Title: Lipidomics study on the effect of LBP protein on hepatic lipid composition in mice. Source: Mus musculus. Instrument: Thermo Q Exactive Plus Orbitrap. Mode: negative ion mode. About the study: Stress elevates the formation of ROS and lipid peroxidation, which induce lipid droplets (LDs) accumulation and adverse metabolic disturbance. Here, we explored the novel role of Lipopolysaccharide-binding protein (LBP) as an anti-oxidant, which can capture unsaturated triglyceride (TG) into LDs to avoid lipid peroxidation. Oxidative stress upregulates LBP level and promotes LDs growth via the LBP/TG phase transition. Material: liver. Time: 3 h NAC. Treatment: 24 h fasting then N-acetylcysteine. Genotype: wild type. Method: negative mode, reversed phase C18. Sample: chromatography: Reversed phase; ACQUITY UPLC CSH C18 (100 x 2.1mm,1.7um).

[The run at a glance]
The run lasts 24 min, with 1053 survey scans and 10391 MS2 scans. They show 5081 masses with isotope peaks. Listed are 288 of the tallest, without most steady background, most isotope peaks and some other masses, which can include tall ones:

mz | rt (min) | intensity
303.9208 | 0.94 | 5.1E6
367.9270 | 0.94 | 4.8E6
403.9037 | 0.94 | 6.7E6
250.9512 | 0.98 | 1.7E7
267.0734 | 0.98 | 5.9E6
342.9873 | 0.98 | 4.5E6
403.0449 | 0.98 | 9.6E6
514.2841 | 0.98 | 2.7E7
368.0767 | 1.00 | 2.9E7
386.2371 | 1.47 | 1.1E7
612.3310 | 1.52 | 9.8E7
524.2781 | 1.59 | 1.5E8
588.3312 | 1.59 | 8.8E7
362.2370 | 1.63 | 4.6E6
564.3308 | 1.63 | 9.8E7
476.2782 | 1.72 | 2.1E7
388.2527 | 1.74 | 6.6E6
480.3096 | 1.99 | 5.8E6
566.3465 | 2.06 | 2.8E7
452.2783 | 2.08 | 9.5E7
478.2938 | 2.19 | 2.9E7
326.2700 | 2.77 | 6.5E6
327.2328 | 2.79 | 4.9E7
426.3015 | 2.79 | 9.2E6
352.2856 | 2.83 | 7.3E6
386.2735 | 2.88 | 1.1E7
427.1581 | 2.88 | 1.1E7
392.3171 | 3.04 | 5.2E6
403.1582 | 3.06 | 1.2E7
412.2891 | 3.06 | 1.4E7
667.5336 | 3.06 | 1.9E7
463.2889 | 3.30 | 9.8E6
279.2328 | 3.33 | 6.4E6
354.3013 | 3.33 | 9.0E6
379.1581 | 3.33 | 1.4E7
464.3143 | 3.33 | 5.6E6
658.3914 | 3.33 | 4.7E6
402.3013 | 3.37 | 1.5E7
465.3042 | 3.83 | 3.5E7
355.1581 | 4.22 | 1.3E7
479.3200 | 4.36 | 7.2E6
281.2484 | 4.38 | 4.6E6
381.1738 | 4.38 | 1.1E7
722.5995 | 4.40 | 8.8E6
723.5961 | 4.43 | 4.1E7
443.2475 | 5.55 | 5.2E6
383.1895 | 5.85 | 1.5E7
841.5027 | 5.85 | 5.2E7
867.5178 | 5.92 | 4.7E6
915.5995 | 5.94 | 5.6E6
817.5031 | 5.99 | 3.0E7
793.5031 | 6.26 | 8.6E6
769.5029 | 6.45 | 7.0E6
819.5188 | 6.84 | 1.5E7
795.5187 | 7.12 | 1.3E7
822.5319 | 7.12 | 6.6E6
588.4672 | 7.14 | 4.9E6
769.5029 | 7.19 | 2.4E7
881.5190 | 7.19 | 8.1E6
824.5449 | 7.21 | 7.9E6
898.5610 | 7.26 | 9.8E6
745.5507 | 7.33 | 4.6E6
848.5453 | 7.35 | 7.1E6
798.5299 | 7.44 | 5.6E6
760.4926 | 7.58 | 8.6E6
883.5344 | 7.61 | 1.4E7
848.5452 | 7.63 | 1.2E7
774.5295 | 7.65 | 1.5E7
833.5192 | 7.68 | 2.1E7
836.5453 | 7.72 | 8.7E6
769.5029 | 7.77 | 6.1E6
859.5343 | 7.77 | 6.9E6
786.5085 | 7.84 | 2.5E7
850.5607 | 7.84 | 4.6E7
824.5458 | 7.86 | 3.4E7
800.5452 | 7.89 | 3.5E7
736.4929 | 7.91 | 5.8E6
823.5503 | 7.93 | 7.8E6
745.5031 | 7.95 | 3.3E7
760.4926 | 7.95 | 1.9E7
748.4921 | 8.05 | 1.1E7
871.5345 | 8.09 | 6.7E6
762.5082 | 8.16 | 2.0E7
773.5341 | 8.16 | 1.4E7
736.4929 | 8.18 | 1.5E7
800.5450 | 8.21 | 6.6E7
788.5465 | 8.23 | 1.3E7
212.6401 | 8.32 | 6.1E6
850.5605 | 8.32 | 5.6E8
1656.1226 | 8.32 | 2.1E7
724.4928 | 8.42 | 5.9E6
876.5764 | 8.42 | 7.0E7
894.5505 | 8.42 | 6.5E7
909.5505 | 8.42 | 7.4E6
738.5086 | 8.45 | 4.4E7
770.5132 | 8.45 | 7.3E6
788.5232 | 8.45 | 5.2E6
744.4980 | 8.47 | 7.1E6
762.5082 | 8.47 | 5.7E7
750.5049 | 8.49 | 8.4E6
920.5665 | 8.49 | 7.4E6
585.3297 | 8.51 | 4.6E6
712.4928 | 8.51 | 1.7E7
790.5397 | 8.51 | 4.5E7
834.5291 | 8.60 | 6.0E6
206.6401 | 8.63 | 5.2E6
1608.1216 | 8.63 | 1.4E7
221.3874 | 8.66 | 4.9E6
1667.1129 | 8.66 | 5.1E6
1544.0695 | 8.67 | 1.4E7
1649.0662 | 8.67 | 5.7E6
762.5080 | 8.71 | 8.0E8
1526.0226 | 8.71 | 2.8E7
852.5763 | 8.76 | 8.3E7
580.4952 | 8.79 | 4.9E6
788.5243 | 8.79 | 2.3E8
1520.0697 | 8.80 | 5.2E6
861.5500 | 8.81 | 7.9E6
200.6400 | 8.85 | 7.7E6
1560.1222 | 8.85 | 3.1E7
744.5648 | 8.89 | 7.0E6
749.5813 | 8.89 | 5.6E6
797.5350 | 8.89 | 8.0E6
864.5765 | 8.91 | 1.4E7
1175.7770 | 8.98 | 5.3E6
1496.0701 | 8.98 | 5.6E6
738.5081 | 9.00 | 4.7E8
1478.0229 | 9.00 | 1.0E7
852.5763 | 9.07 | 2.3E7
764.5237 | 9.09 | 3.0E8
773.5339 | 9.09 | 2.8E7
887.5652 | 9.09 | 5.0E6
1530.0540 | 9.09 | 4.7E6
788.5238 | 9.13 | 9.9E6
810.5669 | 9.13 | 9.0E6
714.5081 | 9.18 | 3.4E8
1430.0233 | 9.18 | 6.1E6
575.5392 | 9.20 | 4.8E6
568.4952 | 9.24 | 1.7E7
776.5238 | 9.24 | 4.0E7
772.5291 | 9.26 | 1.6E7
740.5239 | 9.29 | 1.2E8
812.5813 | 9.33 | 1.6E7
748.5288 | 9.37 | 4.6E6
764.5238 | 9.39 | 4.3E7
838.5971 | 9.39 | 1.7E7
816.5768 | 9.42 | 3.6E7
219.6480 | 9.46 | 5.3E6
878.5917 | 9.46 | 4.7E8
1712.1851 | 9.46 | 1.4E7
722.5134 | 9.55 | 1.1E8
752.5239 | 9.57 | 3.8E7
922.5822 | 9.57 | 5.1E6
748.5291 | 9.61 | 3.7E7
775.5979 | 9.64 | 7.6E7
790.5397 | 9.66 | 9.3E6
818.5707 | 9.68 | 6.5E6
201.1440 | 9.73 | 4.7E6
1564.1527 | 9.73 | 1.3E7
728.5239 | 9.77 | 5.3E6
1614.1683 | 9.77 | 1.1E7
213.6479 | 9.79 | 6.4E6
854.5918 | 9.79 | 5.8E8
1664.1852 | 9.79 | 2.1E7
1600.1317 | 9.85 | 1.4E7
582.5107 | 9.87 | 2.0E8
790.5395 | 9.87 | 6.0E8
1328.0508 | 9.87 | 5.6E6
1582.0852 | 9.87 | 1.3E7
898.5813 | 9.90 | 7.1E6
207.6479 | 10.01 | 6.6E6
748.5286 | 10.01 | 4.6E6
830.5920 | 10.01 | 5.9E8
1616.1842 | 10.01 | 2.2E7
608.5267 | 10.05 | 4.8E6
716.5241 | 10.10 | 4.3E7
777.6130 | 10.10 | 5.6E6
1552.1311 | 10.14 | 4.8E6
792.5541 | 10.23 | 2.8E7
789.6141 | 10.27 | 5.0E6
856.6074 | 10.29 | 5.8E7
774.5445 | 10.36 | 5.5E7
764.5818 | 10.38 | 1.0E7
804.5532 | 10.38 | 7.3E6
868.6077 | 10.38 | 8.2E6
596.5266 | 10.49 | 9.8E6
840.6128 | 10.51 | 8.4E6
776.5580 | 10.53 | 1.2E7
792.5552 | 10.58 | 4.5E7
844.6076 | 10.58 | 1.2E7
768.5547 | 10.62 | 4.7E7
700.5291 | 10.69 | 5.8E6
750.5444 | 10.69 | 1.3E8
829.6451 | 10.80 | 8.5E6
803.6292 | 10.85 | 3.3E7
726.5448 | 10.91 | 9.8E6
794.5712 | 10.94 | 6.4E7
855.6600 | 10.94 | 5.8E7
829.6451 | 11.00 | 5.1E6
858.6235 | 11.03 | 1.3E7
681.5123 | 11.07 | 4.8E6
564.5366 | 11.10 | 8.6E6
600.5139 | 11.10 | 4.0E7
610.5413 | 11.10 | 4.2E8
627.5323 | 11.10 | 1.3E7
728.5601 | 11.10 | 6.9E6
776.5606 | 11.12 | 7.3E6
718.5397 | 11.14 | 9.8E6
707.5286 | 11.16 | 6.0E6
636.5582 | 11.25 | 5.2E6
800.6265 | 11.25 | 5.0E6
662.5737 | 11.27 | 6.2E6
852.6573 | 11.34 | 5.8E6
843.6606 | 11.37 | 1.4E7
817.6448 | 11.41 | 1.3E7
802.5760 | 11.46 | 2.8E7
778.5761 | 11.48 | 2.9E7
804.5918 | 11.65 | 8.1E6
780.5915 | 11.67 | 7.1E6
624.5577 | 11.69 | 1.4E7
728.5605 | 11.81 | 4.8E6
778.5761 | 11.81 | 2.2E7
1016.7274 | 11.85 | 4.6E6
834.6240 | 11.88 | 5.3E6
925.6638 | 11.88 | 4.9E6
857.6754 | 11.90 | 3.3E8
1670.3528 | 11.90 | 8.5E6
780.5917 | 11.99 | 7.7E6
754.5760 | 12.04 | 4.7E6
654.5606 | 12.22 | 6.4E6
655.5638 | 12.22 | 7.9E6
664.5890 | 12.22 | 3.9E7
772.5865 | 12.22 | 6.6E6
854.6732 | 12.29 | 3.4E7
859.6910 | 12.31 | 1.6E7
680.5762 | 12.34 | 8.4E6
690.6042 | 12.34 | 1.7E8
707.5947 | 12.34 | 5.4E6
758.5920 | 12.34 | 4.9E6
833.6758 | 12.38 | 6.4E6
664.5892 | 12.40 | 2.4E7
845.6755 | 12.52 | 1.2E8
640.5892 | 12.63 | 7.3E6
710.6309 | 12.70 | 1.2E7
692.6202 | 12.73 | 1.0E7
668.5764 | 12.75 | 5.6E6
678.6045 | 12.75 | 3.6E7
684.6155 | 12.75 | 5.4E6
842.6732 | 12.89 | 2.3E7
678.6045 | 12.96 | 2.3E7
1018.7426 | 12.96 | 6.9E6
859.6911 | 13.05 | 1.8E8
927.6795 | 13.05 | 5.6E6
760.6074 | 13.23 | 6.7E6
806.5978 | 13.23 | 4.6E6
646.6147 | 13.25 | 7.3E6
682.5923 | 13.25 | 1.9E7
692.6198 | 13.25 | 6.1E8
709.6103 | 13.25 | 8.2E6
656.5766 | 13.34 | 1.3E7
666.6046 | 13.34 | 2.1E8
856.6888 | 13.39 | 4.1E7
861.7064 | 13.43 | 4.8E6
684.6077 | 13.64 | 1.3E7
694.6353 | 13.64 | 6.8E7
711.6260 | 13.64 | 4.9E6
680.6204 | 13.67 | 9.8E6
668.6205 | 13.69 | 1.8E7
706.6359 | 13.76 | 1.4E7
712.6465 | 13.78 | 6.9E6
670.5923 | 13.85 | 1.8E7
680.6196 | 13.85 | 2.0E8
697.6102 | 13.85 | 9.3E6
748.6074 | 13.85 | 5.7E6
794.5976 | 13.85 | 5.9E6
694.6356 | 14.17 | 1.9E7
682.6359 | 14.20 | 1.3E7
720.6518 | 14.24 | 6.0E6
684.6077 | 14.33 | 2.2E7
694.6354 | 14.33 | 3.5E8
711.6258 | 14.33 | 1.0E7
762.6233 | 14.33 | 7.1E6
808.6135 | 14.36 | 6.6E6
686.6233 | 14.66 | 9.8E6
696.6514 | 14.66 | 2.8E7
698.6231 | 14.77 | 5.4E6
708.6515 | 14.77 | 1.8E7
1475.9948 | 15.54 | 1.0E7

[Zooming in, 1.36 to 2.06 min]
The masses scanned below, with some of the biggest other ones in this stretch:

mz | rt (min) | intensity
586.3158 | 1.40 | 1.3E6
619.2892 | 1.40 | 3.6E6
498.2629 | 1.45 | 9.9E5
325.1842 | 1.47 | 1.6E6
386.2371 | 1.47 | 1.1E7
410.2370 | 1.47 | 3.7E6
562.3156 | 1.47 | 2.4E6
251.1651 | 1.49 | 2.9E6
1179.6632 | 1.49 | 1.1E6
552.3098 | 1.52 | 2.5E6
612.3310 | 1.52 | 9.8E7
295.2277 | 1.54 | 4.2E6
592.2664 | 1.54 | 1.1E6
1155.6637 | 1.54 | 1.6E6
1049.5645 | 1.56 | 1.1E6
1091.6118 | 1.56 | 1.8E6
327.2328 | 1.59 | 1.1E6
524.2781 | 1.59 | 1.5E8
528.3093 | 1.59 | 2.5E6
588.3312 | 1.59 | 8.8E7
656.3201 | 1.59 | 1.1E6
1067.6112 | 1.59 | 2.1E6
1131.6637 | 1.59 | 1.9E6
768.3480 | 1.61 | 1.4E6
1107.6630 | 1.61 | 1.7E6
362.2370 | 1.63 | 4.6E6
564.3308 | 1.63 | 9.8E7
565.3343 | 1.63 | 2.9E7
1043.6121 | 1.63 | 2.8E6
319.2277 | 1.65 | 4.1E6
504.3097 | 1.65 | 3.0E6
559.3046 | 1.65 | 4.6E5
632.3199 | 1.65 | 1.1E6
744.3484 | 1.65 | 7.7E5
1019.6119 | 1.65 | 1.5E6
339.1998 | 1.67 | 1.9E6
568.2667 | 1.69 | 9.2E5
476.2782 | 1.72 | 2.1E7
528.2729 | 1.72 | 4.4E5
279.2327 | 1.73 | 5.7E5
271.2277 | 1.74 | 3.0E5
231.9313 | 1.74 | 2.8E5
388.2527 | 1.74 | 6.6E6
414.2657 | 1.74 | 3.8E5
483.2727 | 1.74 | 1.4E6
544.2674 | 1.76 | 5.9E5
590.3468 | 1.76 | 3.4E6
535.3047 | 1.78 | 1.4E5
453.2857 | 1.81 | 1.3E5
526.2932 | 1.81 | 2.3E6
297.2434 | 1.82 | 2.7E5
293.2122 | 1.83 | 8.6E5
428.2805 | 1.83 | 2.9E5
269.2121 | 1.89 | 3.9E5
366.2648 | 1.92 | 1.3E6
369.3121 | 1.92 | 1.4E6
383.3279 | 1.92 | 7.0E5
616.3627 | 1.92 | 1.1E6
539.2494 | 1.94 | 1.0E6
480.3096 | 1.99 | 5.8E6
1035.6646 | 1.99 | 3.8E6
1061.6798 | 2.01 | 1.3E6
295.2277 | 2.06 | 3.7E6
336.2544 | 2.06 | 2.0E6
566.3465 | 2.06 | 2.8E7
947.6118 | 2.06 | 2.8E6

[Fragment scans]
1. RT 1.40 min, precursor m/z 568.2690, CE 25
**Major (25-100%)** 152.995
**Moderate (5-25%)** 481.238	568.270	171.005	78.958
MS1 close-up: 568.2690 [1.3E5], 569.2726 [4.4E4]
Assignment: The ion is C28H43NO9P-. Likely class: Glycerophospholipids.
Assigned peaks: 152.995 C3H6O5P-; 171.005 C3H8O6P-; 568.270 precursor

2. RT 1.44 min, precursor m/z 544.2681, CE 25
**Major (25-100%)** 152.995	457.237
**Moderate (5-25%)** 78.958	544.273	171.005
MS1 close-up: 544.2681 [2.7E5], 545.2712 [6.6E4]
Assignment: The ion is C26H43NO9P-.
Assigned peaks: 78.958 O3P-; 152.995 C3H6O5P-; 544.273 precursor

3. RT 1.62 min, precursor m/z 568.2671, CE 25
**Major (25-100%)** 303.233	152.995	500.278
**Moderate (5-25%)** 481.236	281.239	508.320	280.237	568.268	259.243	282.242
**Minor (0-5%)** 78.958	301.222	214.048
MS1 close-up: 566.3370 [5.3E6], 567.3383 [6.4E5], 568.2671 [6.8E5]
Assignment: Tentative composition C28H43NO9P-.
Assigned peaks: 152.995 C3H6O5P-; 214.048 C5H13NO6P-; 259.243 C19H31-; 303.233 C20H31O2-; 481.236 C25H38O7P- (loss of C3H5NO2); 568.268 precursor

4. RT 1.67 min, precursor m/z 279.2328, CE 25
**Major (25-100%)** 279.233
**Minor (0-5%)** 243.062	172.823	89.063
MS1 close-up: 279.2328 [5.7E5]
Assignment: Tentative composition C18H31O2-. May be an in-source fragment.

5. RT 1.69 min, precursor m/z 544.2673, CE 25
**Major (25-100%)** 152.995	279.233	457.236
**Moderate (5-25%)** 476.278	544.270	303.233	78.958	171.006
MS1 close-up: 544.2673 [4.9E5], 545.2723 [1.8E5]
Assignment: The ion is C26H43NO9P-. Likely class: Glycerophospholipids.
Assigned peaks: 78.958 O3P-; 152.995 C3H6O5P-; 171.006 C3H8O6P-; 279.233 C18H31O2-; 303.233 C20H31O2-; 457.236 C23H38O7P- (loss of C3H5NO2); 544.270 precursor

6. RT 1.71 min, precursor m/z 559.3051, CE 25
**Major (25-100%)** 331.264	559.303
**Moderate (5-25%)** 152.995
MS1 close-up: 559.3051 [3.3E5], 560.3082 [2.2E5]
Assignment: [M-H]- of LPG 22:4, C28H49O9P (rule-based lipid annotation).
Assigned peaks: 152.995 C3H6O5P-; 331.264 C22H35O2-; 559.303 precursor

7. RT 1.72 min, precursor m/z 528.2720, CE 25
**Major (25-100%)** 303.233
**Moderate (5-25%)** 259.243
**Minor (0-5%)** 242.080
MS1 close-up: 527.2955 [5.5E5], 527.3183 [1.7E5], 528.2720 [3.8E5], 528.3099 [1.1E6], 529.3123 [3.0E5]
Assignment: C26H43NO8P-; most likely C26H44NO8P as [M-H]-. No structure assigned. This scan alone may not settle the call. The spectrum may be mixed.
Candidates for C26H44NO8P [M-H]-, with the chance of each: CCCCCC=CCC=CCC=CCC=CCCCC(=O)OC(COC=O)COP(=O)(O)OCCN (in silico), p=0.09; CCCCCC=CCC=CCC=CCC=CCCCC(=O)OCC(COP(=O)(O)OCCN)OC=O (in silico), p=0.04; other, p=0.87
Assigned peaks: 242.080 C7H17NO6P-; 259.243 C19H31-; 303.233 C20H31O2-

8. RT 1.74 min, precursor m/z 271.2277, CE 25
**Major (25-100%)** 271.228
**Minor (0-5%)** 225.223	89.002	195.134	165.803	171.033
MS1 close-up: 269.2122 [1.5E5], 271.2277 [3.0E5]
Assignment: The ion is C16H31O3-.

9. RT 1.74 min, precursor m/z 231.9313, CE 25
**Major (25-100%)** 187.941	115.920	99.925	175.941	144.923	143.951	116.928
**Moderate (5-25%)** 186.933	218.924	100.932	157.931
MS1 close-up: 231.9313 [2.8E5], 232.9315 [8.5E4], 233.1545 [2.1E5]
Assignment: Likely inorganic or metal-containing ion.

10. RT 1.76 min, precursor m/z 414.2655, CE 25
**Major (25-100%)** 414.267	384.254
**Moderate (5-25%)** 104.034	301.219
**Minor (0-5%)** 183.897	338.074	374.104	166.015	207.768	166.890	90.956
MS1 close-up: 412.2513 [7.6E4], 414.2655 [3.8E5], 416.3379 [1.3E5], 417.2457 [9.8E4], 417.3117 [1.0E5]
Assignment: Tentative composition C25H36NO4-. This scan alone may not settle the call.
Assigned peaks: 104.034 C3H6NO3-; 166.015 C7H4NO4-; 384.254 C24H34NO3- (loss of CH2O); 414.267 precursor

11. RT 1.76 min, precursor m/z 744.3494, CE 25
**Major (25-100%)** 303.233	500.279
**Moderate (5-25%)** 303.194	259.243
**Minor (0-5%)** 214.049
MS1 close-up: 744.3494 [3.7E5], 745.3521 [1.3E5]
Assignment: Unknown.

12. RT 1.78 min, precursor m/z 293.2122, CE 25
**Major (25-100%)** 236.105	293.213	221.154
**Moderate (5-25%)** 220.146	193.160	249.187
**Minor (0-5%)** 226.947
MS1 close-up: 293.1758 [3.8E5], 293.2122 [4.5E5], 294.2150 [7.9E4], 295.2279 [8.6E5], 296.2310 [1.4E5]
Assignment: The ion is C18H29O3-. This scan alone may not settle the call.

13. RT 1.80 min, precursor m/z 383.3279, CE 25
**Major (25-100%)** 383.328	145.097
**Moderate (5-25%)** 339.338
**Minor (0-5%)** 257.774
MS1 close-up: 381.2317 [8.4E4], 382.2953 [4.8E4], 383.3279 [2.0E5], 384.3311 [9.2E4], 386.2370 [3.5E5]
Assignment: Tentative composition C22H43N2O3-.
Assigned peaks: 145.097 C6H13N2O2-; 339.338 C21H43N2O- (loss of CO2); 383.328 precursor

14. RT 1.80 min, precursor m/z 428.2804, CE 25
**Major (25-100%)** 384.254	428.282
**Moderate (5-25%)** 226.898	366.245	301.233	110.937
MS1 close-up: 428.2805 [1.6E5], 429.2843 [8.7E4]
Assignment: C26H38NO4-; most likely C26H39NO4 as [M-H]-. No structure assigned.
Candidates for C26H39NO4 [M-H]-, with the chance of each: Antibiotic PF 1052, CCC(C)C1C(=O)C(=C(O)C2C3C(C)CC(C)CC3C=CC2C2(C)OC2C)C(=O)N1C, p=0.49; Trichobotrysin A, CCC(C)C1C(=O)C(=C(O)C2C3C(C)CCCC3C=C(C)C2C2(C)OC2C)C(=O)N1C, p=0.15; CC1=CC2CC(C)CC(C)C2C(C(O)=C2C(=O)C(C(C)C)N(C)C2=O)C1C1(C)OC1C, p=0.05; CC(C)NC(=O)CCCC=CCC1C(O)CC(O)C1C=CC(O)CCc1ccccc1, p=0.04; other, p=0.27
Assigned peaks: 366.245 C24H32NO2- (loss of C2H6O2); 384.254 C24H34NO3- (loss of C2H4O); 428.282 precursor

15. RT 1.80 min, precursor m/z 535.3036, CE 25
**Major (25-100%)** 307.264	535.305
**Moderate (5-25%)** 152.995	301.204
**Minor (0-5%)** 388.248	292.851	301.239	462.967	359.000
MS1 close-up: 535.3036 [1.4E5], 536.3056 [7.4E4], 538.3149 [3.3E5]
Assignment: A weak lead: LPG 20:2, C26H49O9P, [M-H]-. This scan alone may not settle the call.
Assigned peaks: 152.995 C3H6O5P-; 301.239 C17H33O4-; 307.264 C20H35O2-; 535.305 precursor

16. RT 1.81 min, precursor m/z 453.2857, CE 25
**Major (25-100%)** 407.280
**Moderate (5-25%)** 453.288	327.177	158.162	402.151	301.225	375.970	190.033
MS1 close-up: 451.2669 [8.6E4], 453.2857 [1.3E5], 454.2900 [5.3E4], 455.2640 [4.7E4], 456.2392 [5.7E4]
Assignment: The ion is C25H41O7-. Likely class: Steroids and steroid derivatives.
Assigned peaks: 407.280 C24H39O5- (loss of CH2O2); 453.288 precursor

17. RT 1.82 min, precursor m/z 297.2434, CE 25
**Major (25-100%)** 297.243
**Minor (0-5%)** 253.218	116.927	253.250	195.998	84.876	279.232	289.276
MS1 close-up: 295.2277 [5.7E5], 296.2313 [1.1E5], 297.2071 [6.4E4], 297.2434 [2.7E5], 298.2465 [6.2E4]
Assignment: The ion is C18H33O3-.

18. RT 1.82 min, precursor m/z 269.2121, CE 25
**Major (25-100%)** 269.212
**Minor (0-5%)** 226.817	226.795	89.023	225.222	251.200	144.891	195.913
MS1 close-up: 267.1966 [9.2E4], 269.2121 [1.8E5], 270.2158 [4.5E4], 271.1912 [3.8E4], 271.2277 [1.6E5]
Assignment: The ion is C16H29O3-. This scan alone may not settle the call.

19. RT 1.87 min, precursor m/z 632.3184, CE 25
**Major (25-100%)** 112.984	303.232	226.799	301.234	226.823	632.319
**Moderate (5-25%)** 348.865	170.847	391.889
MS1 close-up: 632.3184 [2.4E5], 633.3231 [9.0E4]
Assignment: Tentative composition C28H52NNaO11P-. Another ion of the same compound would help confirm this.

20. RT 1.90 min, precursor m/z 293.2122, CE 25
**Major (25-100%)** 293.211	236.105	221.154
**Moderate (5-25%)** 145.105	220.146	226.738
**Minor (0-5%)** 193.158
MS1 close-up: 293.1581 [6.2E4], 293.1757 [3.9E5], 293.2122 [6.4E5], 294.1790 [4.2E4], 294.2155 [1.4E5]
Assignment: Tentative composition C18H29O3-. This spectrum alone may not be enough to confirm it.

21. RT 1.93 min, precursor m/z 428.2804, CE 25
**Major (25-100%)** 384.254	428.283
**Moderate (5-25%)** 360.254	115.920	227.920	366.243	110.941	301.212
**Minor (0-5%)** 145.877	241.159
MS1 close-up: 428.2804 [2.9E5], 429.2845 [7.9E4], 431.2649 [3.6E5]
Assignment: C26H38NO4-; most likely C26H39NO4 as [M-H]-. No structure assigned.
Candidates for C26H39NO4 [M-H]-, with the chance of each: Antibiotic PF 1052, CCC(C)C1C(=O)C(=C(O)C2C3C(C)CC(C)CC3C=CC2C2(C)OC2C)C(=O)N1C, p=0.22; Trichobotrysin A, CCC(C)C1C(=O)C(=C(O)C2C3C(C)CCCC3C=C(C)C2C2(C)OC2C)C(=O)N1C, p=0.06; CC1=CC2CC(C)CC(C)C2C(C(O)=C2C(=O)C(C(C)C)N(C)C2=O)C1C1(C)OC1C, p=0.04; other, p=0.68
Assigned peaks: 241.159 C17H21O-; 360.254 C22H34NO3- (loss of C4H4O); 366.243 C24H32NO2- (loss of C2H6O2); 384.254 C24H34NO3- (loss of C2H4O); 428.283 precursor

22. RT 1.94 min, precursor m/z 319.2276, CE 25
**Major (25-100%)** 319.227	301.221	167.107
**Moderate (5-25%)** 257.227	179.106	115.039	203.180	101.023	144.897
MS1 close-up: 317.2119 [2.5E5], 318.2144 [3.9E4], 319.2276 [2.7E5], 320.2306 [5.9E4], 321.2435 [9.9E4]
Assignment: The ion is C20H31O3-. Likely class: Fatty Acyls.
Assigned peaks: 115.039 C5H7O3-; 167.107 C10H15O2-; 203.180 C15H23-; 257.227 C19H29- (loss of CH2O3); 319.227 precursor

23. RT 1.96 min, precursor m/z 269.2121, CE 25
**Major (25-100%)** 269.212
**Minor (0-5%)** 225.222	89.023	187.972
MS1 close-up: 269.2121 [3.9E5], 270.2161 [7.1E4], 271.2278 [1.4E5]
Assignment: Tentative composition C16H29O3-. May be an in-source fragment.

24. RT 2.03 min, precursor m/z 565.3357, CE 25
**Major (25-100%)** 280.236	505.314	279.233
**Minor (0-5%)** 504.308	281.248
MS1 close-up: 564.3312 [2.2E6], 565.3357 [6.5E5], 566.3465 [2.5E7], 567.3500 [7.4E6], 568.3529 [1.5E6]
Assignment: The ion is C27H51NO9P-. What was isolated is the M+1 isotope of that ion.

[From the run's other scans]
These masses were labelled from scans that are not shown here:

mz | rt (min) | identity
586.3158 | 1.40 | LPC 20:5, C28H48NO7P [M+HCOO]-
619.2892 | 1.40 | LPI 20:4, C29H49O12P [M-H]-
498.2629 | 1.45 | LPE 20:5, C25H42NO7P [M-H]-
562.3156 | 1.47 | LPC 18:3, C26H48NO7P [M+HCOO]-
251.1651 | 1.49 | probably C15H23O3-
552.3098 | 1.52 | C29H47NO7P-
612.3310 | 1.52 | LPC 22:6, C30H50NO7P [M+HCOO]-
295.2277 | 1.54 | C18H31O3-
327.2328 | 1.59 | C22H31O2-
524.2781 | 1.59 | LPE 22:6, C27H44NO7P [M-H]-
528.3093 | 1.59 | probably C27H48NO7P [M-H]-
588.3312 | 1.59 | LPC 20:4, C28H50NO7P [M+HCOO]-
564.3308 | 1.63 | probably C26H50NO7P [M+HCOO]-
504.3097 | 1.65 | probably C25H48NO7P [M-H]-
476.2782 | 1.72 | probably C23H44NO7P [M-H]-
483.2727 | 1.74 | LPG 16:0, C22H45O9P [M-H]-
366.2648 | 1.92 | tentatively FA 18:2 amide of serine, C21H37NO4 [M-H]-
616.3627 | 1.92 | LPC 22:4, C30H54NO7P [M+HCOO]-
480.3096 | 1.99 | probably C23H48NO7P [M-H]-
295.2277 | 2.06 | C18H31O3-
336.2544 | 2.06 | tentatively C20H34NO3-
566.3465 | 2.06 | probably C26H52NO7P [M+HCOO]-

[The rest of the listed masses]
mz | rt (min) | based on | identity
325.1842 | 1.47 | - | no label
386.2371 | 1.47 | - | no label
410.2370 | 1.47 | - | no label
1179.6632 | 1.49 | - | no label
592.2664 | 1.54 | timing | probably [M-H+HCOONa]- of the molecule that gives 524.2781 (LPE 22:6)
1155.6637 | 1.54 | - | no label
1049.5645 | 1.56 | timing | probably [2M-H]- of the molecule that gives 524.2781 (LPE 22:6)
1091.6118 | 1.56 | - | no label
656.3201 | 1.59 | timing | probably [M+HCOO+HCOONa]- of the molecule that gives 588.3312 (LPC 20:4)
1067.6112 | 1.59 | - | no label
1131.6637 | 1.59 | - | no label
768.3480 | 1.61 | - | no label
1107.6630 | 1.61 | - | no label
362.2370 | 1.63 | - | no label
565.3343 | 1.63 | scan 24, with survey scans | probably an isotope peak of 564.3308
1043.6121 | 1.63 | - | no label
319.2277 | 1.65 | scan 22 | C20H31O3-
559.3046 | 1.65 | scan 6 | LPG 22:4, C28H49O9P [M-H]-
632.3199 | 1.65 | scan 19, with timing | probably [M+HCOO+HCOONa]- of the molecule that gives 564.3308 (C26H50NO7P)
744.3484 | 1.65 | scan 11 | no label
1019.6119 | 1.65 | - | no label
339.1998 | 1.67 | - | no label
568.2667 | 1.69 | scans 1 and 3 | C28H43NO9P-
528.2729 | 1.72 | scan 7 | probably C26H44NO8P [M-H]- (the spectrum may be mixed)
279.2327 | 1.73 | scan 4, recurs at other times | tentatively C18H31O2- (perhaps background, or a peak's tail)
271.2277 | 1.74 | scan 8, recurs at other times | probably C16H31O3- (perhaps background, or a peak's tail)
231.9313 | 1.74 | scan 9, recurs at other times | probably an inorganic or metal-containing ion (perhaps background, or a peak's tail)
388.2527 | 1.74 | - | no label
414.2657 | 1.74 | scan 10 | tentatively C25H36NO4-
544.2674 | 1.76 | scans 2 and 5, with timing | C26H43NO9P-, though it may just be [M-H+HCOONa]- of the molecule that gives 476.2782 (C23H44NO7P)
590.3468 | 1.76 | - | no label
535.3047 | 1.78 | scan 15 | tentatively LPG 20:2, C26H49O9P [M-H]-
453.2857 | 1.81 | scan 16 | C25H41O7-
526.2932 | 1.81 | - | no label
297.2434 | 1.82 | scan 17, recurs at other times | probably C18H33O3- (perhaps background, or a peak's tail)
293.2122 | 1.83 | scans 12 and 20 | probably C18H29O3-
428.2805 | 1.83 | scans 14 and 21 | probably C26H39NO4 [M-H]-
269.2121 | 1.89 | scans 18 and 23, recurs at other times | probably C16H29O3- (perhaps background, or a peak's tail)
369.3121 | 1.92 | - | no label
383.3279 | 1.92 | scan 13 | tentatively C22H43N2O3-
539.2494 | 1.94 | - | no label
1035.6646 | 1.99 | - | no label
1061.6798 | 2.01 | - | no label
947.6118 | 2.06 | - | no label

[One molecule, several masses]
- At 1.59 min, 3 masses probably come from one molecule, LPE 22:6 (C27H44NO7P): 524.2781 [M-H]-, 592.2664 [M-H+HCOONa]- and 1049.5645 [2M-H]-.
- At 1.59 min, 2 masses probably come from one molecule, LPC 20:4 (C28H50NO7P): 588.3312 [M+HCOO]- and 656.3201 [M+HCOO+HCOONa]-.
- At 1.63 min, 2 masses probably come from one molecule, C26H50NO7P: 564.3308 [M+HCOO]- and 632.3199 [M+HCOO+HCOONa]-.